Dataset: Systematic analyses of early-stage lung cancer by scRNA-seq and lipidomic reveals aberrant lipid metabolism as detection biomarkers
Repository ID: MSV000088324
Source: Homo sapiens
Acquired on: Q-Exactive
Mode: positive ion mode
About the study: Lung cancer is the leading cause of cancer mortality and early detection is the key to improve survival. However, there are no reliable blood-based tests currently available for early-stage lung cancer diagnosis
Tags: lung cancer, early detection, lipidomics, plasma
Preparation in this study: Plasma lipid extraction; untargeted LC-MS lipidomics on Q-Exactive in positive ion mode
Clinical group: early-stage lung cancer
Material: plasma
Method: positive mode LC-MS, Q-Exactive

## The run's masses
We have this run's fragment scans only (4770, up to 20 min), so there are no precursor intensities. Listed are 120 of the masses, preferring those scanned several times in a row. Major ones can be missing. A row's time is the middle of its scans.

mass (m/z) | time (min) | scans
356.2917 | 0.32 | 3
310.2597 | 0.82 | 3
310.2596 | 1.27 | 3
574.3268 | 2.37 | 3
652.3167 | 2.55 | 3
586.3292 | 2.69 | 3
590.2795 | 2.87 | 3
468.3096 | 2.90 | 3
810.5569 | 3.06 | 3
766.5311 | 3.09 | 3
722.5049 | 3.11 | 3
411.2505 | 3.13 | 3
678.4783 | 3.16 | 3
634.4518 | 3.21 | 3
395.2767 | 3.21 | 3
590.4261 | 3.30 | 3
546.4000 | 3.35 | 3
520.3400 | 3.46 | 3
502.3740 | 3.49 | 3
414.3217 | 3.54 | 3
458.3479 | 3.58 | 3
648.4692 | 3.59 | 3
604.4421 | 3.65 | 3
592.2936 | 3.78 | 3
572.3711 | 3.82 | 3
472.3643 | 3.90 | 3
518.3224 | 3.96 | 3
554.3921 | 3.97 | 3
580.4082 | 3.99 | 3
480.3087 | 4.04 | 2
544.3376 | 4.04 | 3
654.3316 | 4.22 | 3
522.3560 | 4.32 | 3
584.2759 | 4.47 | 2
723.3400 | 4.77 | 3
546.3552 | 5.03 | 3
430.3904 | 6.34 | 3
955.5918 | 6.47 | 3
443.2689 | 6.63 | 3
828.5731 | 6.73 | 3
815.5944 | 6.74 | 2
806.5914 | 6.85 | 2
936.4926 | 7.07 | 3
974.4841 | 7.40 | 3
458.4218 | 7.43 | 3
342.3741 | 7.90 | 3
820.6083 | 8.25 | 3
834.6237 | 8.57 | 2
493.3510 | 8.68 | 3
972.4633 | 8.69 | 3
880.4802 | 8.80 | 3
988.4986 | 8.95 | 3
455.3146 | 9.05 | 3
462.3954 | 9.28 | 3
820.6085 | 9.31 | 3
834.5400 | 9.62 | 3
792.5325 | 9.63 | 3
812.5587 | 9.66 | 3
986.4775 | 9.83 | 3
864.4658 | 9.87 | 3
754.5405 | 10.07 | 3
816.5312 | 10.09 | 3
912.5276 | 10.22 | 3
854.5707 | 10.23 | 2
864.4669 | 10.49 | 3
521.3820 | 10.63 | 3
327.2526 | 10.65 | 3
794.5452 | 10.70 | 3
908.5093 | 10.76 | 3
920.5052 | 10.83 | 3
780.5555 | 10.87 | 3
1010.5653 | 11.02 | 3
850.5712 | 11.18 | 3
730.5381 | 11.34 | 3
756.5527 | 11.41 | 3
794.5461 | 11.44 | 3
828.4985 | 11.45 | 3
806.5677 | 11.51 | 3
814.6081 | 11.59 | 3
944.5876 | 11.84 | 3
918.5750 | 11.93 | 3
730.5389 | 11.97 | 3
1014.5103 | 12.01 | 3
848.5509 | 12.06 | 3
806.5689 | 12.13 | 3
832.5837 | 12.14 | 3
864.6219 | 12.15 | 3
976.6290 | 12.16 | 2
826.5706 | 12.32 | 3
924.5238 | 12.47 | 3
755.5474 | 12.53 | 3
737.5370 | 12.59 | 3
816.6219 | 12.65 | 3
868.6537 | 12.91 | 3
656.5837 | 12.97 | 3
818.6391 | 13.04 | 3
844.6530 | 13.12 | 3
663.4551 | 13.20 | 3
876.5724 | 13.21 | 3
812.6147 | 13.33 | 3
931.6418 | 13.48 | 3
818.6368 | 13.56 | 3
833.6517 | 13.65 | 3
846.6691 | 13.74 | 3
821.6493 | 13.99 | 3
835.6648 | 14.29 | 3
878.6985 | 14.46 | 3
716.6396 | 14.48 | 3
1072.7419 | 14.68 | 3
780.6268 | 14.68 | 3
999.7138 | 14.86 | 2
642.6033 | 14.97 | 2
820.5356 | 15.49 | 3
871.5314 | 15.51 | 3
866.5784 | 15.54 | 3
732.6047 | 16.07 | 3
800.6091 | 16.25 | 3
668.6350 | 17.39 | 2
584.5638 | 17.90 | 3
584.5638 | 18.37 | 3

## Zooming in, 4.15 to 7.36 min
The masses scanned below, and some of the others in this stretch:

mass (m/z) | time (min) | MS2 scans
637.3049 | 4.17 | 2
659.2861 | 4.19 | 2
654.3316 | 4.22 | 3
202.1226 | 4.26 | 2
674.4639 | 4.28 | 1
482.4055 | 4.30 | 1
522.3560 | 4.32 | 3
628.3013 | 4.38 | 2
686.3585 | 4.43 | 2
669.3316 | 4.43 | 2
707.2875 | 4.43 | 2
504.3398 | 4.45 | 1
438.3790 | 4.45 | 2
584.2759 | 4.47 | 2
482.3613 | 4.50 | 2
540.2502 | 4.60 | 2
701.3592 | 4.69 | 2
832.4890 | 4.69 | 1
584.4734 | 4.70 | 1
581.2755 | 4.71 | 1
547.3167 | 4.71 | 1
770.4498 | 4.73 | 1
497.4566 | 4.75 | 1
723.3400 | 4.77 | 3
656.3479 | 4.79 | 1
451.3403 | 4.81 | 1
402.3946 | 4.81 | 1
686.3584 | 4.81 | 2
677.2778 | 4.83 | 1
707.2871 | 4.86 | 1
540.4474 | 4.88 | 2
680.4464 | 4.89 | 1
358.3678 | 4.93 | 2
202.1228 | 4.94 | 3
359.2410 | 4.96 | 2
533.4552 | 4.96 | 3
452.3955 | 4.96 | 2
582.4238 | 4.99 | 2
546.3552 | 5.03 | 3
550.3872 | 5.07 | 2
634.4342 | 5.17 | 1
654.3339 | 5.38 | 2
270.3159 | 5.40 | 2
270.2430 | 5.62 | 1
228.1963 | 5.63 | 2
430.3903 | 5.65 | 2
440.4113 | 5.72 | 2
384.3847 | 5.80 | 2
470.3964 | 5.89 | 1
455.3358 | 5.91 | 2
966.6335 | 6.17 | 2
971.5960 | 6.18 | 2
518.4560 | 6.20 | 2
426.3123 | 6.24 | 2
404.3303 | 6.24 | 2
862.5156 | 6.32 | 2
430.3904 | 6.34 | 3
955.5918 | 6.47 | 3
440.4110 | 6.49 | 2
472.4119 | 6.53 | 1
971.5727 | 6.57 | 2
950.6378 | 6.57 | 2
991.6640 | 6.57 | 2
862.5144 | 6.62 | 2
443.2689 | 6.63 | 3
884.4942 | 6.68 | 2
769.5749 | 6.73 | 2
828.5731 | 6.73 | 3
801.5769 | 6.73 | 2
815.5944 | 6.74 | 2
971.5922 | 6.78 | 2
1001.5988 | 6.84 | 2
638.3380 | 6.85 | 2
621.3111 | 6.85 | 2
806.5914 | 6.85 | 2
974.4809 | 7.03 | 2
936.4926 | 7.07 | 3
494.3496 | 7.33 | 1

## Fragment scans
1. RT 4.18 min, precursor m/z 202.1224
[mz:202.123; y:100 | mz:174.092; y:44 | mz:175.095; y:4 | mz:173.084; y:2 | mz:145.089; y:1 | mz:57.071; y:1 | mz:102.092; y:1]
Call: [M+H]+ of C13H15NO; best candidate, uncertain: 6-ethoxy-2,4-dimethylquinoline, CCOc1ccc2nc(C)cc(C)c2c1. Estimated probability 0.66.
Chance of each structure for C13H15NO [M+H]+:
6-ethoxy-2,4-dimethylquinoline, CCOc1ccc2nc(C)cc(C)c2c1 (0.66)
something else (0.34)
Annotated peaks:
174.092 = C11H12NO+ (C2H4 lost)
202.123 = C13H16NO+ precursor

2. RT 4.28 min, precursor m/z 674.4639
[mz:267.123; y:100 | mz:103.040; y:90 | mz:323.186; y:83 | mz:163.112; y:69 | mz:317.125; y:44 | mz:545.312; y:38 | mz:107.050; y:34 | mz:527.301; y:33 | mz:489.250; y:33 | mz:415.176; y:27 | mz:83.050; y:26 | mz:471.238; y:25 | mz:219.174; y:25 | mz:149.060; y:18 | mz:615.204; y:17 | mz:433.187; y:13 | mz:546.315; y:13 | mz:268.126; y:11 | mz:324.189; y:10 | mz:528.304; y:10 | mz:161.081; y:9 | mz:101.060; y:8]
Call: C39H64NO8+; most likely C39H60O8 as [M+NH4]+. No structure assigned. Estimated probability 0.94.
Chance of each structure for C39H60O8 [M+NH4]+:
CC(C)(C)c1cc(CCC(=O)OCC(CO)(CO)COC(=O)CCc2cc(C(C)(C)C)c(O)c(C(C)(C)C)c2)cc(C(C)(C)C)c1O (0.48)
something else (0.52)
Annotated peaks:
83.050 = C5H7O+
101.060 = C5H9O2+
103.040 = C4H7O3+
107.050 = C7H7O+
149.060 = C9H9O2+
161.081 = C7H13O4+
163.112 = C11H15O+
219.174 = C15H23O+
267.123 = C14H19O5+
317.125 = C14H21O8+
323.186 = C18H27O5+
433.187 = C23H29O8+
489.250 = C27H37O8+
545.312 = C31H45O8+

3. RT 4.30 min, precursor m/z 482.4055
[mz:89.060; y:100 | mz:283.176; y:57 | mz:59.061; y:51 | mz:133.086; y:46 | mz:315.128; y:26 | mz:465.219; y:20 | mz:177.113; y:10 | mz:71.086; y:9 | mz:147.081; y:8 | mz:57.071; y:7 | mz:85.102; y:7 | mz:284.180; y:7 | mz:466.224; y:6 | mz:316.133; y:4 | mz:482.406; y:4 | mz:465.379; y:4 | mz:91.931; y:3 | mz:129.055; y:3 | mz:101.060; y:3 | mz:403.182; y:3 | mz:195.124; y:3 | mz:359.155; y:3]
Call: C25H56NO7+; most likely C25H52O7 as [M+NH4]+. No structure assigned. Estimated probability 0.90. Likely class: Organooxygen compounds.
Chance of each structure for C25H52O7 [M+NH4]+:
CCCCCCCCCCCCCOCCOCCOCCOCCOCCOCCO (0.50)
something else (0.50)
Annotated peaks:
57.071 = C4H9+
71.086 = C5H11+
85.102 = C6H13+
147.081 = C10H11O+
283.176 = C12H27O7+
482.406 = C25H56NO7+ precursor

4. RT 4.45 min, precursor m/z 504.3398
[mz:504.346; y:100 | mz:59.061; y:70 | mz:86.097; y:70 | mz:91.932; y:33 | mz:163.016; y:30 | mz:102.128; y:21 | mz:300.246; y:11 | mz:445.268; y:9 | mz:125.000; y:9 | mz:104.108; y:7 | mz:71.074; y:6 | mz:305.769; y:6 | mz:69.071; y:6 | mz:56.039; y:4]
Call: Best ion formula, uncertain: C24H52NNaO6P+. A better scan would help confirm this.

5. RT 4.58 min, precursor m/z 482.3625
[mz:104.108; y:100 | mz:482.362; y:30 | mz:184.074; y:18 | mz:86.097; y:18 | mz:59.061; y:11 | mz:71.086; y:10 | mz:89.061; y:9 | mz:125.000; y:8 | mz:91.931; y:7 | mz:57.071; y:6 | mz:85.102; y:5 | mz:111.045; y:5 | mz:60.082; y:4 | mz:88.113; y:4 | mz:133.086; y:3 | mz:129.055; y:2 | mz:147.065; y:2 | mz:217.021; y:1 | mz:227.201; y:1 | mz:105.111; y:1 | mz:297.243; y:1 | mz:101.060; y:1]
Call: [M+H]+ of LPC O-16:0, C24H52NO6P; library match, given at the level the spectrum supports. Branching and the place of the chain on the backbone are not determined.
Annotated peaks:
57.071 = C4H9+
60.082 = C3H10N+
71.086 = C5H11+
85.102 = C6H13+
86.097 = C5H12N+
104.108 = C5H14NO+
125.000 = C2H6O4P+
184.074 = C5H15NO4P+
482.362 = C24H53NO6P+ precursor

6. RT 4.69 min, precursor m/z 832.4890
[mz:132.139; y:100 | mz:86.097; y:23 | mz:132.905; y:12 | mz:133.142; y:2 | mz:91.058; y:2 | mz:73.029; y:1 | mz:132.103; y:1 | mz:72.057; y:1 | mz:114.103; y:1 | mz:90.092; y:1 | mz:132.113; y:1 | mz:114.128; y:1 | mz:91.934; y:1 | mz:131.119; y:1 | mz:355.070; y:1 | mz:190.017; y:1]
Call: Small ions: 132.139 C7H18NO+, 86.097 C5H12N+.

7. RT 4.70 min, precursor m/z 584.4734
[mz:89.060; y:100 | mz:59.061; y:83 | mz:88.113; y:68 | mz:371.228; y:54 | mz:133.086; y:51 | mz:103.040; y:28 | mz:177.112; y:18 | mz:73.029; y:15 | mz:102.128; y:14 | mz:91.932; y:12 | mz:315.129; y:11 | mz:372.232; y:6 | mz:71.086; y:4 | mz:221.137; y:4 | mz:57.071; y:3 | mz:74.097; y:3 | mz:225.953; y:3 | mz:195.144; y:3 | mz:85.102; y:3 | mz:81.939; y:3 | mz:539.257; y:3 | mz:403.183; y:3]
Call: The ion is C30H66NO9+. Estimated probability 0.95. Likely class: Organooxygen compounds. A better scan would help confirm this.
Annotated peaks:
71.086 = C5H11+
73.029 = C3H5O2+
89.060 = C4H9O2+
103.040 = C4H7O3+
133.086 = C6H13O3+
177.112 = C8H17O4+
371.228 = C16H35O9+

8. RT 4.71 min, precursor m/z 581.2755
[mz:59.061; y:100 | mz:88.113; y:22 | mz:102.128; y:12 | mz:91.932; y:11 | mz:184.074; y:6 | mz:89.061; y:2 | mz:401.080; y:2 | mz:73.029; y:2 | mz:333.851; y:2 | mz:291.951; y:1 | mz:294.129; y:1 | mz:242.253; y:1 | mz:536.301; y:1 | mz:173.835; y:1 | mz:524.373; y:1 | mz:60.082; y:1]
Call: Small ions: 102.128 C6H16N+, 88.113 C5H14N+, 59.061 C2H7N2+.

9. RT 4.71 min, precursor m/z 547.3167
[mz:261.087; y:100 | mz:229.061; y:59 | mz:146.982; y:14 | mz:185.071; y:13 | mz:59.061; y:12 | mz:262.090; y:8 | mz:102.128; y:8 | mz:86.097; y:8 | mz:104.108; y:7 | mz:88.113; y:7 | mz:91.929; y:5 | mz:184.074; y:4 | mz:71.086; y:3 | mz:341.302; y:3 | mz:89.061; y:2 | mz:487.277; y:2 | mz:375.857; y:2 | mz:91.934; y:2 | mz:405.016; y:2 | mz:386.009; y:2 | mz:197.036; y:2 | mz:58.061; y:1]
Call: Small ions: 104.108 C5H14NO+, 102.128 C6H16N+, 88.113 C5H14N+, 86.097 C5H12N+, 59.061 C2H7N2+.

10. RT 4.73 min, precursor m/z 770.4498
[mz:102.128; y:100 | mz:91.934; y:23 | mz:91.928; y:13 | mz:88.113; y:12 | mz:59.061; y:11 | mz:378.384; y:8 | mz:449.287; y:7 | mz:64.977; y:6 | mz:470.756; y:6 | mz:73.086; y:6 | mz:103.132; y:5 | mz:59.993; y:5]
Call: Small ions: 102.128 C6H16N+, 88.113 C5H14N+, 59.061 C2H7N2+.

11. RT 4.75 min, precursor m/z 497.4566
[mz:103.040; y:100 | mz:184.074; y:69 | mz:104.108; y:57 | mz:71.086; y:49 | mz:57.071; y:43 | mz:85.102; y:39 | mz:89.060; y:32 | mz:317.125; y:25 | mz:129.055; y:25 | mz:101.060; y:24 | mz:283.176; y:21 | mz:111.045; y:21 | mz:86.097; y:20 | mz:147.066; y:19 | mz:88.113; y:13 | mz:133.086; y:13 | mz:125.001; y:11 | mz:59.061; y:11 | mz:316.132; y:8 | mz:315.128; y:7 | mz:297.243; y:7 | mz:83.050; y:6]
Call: Small ions: 104.108 C5H14NO+, 103.040 C4H7O3+, 89.060 C4H9O2+, 88.113 C5H14N+, 86.097 C5H12N+, 85.102 C6H13+, 71.086 C5H11+, 59.061 C2H7N2+, 57.071 C4H9+.

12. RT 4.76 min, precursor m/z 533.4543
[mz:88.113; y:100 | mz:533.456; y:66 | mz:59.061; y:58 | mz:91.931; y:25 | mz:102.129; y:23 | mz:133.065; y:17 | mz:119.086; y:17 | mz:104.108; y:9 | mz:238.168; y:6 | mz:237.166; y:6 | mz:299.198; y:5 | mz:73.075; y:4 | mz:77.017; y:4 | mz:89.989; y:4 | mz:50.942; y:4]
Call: The ion is C32H62NaO4+. This ion alone may not settle the call. Some main peaks are unassigned, so the spectrum may be mixed.

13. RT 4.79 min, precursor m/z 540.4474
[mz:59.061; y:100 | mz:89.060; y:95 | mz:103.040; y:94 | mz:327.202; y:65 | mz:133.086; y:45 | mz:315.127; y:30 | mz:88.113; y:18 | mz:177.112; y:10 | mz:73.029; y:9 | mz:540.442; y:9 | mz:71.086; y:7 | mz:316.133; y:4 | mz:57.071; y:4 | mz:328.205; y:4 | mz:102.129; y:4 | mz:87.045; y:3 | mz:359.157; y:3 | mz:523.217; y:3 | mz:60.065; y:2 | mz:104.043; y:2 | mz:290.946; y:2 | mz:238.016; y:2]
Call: C28H62NO8+; most likely C28H58O8 as [M+NH4]+. No structure assigned. Estimated probability 0.76.
Chance of each structure for C28H58O8 [M+NH4]+:
CCCCCCCCCCCCCCOCCOCCOCCOCCOCCOCCOCCO (0.38)
CCCCCCCCCCCCC(C)OCCOCCOCCOCCOCCOCCOCCO (in silico) (0.03)
something else (0.59)
Annotated peaks:
57.071 = C4H9+
71.086 = C5H11+
73.029 = C3H5O2+
103.040 = C4H7O3+
327.202 = C14H31O8+

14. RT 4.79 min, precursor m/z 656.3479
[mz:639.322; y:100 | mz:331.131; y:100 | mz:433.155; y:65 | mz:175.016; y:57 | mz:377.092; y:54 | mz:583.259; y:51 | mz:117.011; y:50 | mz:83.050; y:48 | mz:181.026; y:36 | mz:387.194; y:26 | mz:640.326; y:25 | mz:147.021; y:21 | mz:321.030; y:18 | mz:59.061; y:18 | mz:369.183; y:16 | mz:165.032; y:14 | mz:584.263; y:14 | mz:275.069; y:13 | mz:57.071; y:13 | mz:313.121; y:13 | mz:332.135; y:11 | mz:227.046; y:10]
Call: Mass differences fit NH3 to 639.322. Small ions: 59.061 C2H7N2+, 57.071 C4H9+. Ranked ion formulas (unconfirmed): C42H46N3O4+, score 0.37.

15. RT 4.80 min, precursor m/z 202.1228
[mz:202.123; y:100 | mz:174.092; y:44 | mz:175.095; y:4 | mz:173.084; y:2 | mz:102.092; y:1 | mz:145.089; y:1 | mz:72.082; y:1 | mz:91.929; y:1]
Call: [M+H]+ of C13H15NO; best candidate, uncertain: 6-ethoxy-2,4-dimethylquinoline, CCOc1ccc2nc(C)cc(C)c2c1. Estimated probability 0.66.
Chance of each structure for C13H15NO [M+H]+:
6-ethoxy-2,4-dimethylquinoline, CCOc1ccc2nc(C)cc(C)c2c1 (0.66)
something else (0.34)
Annotated peaks:
174.092 = C11H12NO+ (C2H4 lost)
202.123 = C13H16NO+ precursor

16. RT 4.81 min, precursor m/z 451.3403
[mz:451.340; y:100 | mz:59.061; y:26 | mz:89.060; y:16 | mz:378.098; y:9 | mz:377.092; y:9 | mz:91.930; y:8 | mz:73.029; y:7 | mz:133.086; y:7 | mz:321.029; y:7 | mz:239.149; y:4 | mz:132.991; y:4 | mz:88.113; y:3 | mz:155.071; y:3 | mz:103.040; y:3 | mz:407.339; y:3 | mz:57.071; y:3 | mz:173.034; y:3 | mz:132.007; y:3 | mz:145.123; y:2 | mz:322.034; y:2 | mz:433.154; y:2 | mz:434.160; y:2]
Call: Small ions: 103.040 C4H7O3+, 89.060 C4H9O2+, 88.113 C5H14N+, 73.029 C3H5O2+, 59.061 C2H7N2+, 57.071 C4H9+.

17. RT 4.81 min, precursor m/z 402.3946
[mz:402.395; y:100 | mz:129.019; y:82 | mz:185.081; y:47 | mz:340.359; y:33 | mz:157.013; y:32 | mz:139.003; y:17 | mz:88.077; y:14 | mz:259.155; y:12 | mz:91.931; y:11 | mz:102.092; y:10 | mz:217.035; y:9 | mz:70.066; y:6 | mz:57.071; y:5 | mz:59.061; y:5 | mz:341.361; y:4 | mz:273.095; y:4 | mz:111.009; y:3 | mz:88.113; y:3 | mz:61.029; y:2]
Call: Best ion formula, uncertain: C24H52NO3+. The call may need more than this one scan. Some main peaks are unassigned, so the spectrum may be mixed.

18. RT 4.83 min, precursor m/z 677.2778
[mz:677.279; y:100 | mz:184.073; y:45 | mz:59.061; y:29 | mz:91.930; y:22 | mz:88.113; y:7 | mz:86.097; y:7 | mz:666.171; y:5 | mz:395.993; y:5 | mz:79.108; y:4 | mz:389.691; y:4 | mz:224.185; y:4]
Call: Small ions: 88.113 C5H14N+, 86.097 C5H12N+, 59.061 C2H7N2+.

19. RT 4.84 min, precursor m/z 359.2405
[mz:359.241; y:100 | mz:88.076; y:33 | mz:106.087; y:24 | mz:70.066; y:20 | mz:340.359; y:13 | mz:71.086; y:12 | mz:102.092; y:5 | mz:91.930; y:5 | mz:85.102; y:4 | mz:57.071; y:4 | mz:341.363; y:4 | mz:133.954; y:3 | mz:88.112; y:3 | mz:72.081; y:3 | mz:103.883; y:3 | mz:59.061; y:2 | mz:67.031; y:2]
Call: Small ions: 106.087 C4H12NO2+, 88.112 C5H14N+, 88.076 C4H10NO+, 85.102 C6H13+, 72.081 C4H10N+, 71.086 C5H11+, 70.066 C4H8N+, 59.061 C2H7N2+, 57.071 C4H9+. Ranked ion formulas (unconfirmed): C15H31N6O4+, score 0.10.

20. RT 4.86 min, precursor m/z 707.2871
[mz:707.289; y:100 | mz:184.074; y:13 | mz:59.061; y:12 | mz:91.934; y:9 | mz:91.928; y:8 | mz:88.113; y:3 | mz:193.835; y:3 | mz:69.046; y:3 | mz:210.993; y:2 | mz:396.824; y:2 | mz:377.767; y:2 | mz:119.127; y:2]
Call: Small ions: 88.113 C5H14N+, 69.046 C3H5N2+, 59.061 C2H7N2+.

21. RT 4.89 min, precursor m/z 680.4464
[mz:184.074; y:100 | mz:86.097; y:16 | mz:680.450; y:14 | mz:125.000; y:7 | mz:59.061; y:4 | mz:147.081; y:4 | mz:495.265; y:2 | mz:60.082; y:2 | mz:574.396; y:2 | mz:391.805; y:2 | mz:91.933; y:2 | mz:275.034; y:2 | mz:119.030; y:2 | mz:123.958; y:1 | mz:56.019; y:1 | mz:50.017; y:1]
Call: The ion is C34H67NO10P+. Estimated probability 0.99. Likely class: Glycerophospholipids.
Annotated peaks:
86.097 = C5H12N+
125.000 = C2H6O4P+
184.074 = C5H15NO4P+
680.450 = C34H67NO10P+ precursor

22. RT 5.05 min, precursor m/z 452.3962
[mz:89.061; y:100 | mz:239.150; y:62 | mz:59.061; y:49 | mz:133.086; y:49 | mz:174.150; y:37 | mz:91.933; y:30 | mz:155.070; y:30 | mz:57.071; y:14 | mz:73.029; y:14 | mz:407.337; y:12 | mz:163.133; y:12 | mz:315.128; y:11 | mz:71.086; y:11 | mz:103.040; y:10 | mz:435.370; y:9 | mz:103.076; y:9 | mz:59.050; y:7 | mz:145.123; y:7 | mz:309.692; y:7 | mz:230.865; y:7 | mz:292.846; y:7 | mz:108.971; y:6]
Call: The ion is C24H54NO6+. Estimated probability 0.96.
Annotated peaks:
57.071 = C4H9+
59.050 = C3H7O+
71.086 = C5H11+
73.029 = C3H5O2+
103.040 = C4H7O3+
103.076 = C5H11O2+
145.123 = C8H17O2+
155.070 = C8H11O3+
163.133 = C8H19O3+
174.150 = C9H20NO2+
239.150 = C10H23O6+
407.337 = C22H47O6+ (C2H7N lost)
435.370 = C24H51O6+ (NH3 lost)

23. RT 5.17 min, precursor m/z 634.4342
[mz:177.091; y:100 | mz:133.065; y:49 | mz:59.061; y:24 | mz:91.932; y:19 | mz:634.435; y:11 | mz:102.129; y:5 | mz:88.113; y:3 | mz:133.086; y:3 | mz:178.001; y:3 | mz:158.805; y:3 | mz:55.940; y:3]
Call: Small ions: 102.129 C6H16N+, 59.061 C2H7N2+.

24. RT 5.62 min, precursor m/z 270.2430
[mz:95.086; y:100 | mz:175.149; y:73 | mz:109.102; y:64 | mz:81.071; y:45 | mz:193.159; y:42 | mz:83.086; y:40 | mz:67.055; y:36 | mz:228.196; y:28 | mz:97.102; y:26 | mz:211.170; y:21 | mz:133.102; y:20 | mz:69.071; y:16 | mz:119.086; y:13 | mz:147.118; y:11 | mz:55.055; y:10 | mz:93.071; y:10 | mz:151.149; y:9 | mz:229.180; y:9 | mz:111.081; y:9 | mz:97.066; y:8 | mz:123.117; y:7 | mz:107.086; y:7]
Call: The ion is C16H32NO2+. Estimated probability 0.90.
Annotated peaks:
55.055 = C4H7+
67.055 = C5H7+
69.071 = C5H9+
81.071 = C6H9+
83.086 = C6H11+
93.071 = C7H9+
95.086 = C7H11+
97.066 = C6H9O+
97.102 = C7H13+
107.086 = C8H11+
109.102 = C8H13+
111.081 = C7H11O+
119.086 = C9H11+
123.117 = C9H15+
133.102 = C10H13+
147.118 = C11H15+
151.149 = C11H19+
175.149 = C13H19+
193.159 = C13H21O+
211.170 = C13H23O2+ (C3H9N lost)
228.196 = C13H26NO2+ (C3H6 lost)

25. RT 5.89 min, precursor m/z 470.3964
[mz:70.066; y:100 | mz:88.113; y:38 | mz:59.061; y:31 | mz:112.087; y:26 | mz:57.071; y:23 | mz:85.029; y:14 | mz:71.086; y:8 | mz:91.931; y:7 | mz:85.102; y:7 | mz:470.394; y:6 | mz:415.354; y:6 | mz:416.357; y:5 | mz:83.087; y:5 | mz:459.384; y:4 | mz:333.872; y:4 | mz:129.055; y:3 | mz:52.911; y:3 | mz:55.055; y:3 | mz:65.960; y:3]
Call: Small ions: 88.113 C5H14N+, 85.102 C6H13+, 85.029 C4H5O2+, 71.086 C5H11+, 70.066 C4H8N+, 59.061 C2H7N2+, 57.071 C4H9+. Ranked ion formulas (unconfirmed): C26H52N3O4+, score 0.19.

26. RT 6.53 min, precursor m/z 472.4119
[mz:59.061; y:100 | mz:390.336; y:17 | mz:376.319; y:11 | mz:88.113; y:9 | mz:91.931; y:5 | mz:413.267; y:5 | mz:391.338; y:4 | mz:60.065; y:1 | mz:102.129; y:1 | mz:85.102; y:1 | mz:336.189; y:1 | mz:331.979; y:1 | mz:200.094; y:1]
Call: Small ions: 88.113 C5H14N+, 59.061 C2H7N2+. Ranked ion formulas (unconfirmed): C26H54N3O4+, score 0.12.

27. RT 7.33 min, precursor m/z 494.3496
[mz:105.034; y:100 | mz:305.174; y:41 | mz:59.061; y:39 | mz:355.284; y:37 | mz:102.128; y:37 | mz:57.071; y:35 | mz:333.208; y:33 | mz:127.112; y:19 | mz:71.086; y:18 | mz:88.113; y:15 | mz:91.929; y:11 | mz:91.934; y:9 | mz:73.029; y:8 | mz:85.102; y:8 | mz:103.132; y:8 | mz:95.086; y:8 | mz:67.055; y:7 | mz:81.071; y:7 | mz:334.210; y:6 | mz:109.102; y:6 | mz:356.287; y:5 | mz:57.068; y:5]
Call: The ion is C28H48NO6+. Estimated probability 0.97. Likely class: Glycerolipids.
Annotated peaks:
57.071 = C4H9+
67.055 = C5H7+
71.086 = C5H11+
73.029 = C3H5O2+
81.071 = C6H9+
85.102 = C6H13+
95.086 = C7H11+
105.034 = C7H5O+
109.102 = C8H13+
127.112 = C8H15O+
305.174 = C18H25O4+
333.208 = C20H29O4+
355.284 = C21H39O4+

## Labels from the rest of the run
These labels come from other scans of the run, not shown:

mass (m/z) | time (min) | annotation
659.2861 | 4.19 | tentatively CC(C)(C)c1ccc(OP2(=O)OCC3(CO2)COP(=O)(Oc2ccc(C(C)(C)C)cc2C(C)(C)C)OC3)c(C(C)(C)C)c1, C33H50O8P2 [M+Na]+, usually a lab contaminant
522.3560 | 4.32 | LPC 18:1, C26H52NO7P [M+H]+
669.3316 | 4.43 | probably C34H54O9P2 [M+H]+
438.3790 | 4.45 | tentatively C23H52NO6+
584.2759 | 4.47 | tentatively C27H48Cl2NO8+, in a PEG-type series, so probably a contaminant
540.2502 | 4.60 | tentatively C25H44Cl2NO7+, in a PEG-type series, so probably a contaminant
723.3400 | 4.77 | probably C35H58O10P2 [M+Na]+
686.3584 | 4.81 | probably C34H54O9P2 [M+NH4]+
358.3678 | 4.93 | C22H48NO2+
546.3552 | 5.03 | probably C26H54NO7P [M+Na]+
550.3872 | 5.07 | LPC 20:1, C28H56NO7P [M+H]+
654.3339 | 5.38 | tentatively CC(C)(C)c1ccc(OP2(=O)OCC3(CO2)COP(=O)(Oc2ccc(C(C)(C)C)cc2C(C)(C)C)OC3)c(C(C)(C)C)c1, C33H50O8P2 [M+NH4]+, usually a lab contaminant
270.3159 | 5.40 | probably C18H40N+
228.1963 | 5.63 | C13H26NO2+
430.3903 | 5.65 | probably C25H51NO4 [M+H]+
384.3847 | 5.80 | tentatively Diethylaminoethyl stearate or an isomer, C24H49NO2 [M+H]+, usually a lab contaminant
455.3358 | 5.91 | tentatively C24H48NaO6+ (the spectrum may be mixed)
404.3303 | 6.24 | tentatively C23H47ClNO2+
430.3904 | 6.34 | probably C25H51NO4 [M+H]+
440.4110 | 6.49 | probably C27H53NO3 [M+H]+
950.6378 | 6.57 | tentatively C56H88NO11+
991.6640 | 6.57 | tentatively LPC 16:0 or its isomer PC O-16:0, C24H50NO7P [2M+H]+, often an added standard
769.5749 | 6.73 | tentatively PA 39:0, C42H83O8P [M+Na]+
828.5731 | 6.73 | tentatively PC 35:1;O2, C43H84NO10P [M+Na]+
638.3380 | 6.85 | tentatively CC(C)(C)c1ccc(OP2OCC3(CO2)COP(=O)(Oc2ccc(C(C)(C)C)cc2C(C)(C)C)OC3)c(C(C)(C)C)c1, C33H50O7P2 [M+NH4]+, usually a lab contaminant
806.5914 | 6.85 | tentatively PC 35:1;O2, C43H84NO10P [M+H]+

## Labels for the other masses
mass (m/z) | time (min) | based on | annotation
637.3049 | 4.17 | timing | probably [M+H]+ of the molecule that gives 659.2861 (C33H50O8P2), usually a lab contaminant
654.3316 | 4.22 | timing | probably [M+NH4]+ of the molecule that gives 659.2861 (C33H50O8P2), usually a lab contaminant
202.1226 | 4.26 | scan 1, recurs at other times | tentatively 6-ethoxy-2,4-dimethylquinoline, C13H15NO [M+H]+ (perhaps background, or a peak's tail)
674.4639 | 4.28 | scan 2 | probably C39H60O8 [M+NH4]+
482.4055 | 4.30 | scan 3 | probably C25H52O7 [M+NH4]+
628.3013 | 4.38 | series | likely a PEG-type polymer or detergent, in a series 44.026 Da apart in neutral mass
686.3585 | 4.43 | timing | probably [M+NH4]+ of the molecule that gives 669.3316 (C34H54O9P2)
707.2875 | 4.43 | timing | probably [M+K]+ of the molecule that gives 669.3316 (C34H54O9P2)
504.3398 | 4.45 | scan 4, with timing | probably [M+Na]+ of the molecule that gives 482.3613 (putatively LPC O-16:0)
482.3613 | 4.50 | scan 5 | putatively LPC O-16:0, C24H52NO6P [M+H]+
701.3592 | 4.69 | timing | probably [M+H]+ of the molecule that gives 723.3400 (C35H58O10P2)
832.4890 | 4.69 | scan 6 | unassigned
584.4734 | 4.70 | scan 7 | probably C30H66NO9+
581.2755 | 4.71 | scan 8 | unassigned
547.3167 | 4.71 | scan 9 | unassigned
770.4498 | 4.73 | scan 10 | unassigned
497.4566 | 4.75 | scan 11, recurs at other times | unassigned (perhaps background, or a peak's tail)
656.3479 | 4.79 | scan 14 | unassigned
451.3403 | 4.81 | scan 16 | unassigned
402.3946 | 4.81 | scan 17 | tentatively C24H52NO3+ (the spectrum may be mixed)
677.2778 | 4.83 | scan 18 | unassigned
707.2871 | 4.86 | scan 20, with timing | probably [M+K]+ of the molecule that gives 686.3584 (C34H54O9P2)
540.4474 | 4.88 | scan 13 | probably C28H58O8 [M+NH4]+
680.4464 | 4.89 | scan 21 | C34H67NO10P+
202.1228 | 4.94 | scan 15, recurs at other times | tentatively 6-ethoxy-2,4-dimethylquinoline, C13H15NO [M+H]+ (perhaps background, or a peak's tail)
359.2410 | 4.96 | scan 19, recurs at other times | unassigned (perhaps background, or a peak's tail)
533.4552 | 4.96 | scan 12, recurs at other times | probably C32H62NaO4+ (the spectrum may be mixed) (perhaps background, or a peak's tail)
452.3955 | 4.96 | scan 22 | C24H54NO6+
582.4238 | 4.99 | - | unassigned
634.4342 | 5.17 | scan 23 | unassigned
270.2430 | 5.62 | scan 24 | C16H32NO2+
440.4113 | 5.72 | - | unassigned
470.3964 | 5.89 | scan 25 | unassigned
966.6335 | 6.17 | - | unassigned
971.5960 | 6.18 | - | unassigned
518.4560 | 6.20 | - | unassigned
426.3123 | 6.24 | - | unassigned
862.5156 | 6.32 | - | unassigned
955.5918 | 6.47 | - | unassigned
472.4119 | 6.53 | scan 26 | unassigned
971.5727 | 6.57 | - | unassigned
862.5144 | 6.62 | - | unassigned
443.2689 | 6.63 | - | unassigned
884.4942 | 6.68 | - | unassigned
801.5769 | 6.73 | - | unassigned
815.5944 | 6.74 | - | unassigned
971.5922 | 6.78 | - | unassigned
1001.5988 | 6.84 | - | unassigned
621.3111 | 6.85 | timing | probably [M+H]+ of the molecule that gives 638.3380 (C33H50O7P2), usually a lab contaminant
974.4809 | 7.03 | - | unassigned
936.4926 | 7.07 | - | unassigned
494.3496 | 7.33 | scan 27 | C28H48NO6+

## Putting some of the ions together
- At 4.19 min, 3 masses probably come from one molecule, tentatively CC(C)(C)c1ccc(OP2(=O)OCC3(CO2)COP(=O)(Oc2ccc(C(C)(C)C)cc2C(C)(C)C)OC3)c(C(C)(C)C)c1 (C33H50O8P2), usually a lab contaminant: 659.2861 [M+Na]+, 637.3049 [M+H]+ and 654.3316 [M+NH4]+.
- At 4.43 min, 3 masses probably come from one molecule, C34H54O9P2: 669.3316 [M+H]+, 686.3585 [M+NH4]+ and 707.2875 [M+K]+.
- At 4.50 min, 2 masses probably come from one molecule, putatively LPC O-16:0 (C24H52NO6P): 482.3613 [M+H]+ and 504.3398 [M+Na]+.
- At 4.77 min, 2 masses probably come from one molecule, C35H58O10P2: 723.3400 [M+Na]+ and 701.3592 [M+H]+.
- At 4.81 min, 2 masses probably come from one molecule, C34H54O9P2: 686.3584 [M+NH4]+ and 707.2871 [M+K]+.
- At 6.85 min, 2 masses probably come from one molecule, tentatively CC(C)(C)c1ccc(OP2OCC3(CO2)COP(=O)(Oc2ccc(C(C)(C)C)cc2C(C)(C)C)OC3)c(C(C)(C)C)c1 (C33H50O7P2), usually a lab contaminant: 638.3380 [M+NH4]+ and 621.3111 [M+H]+.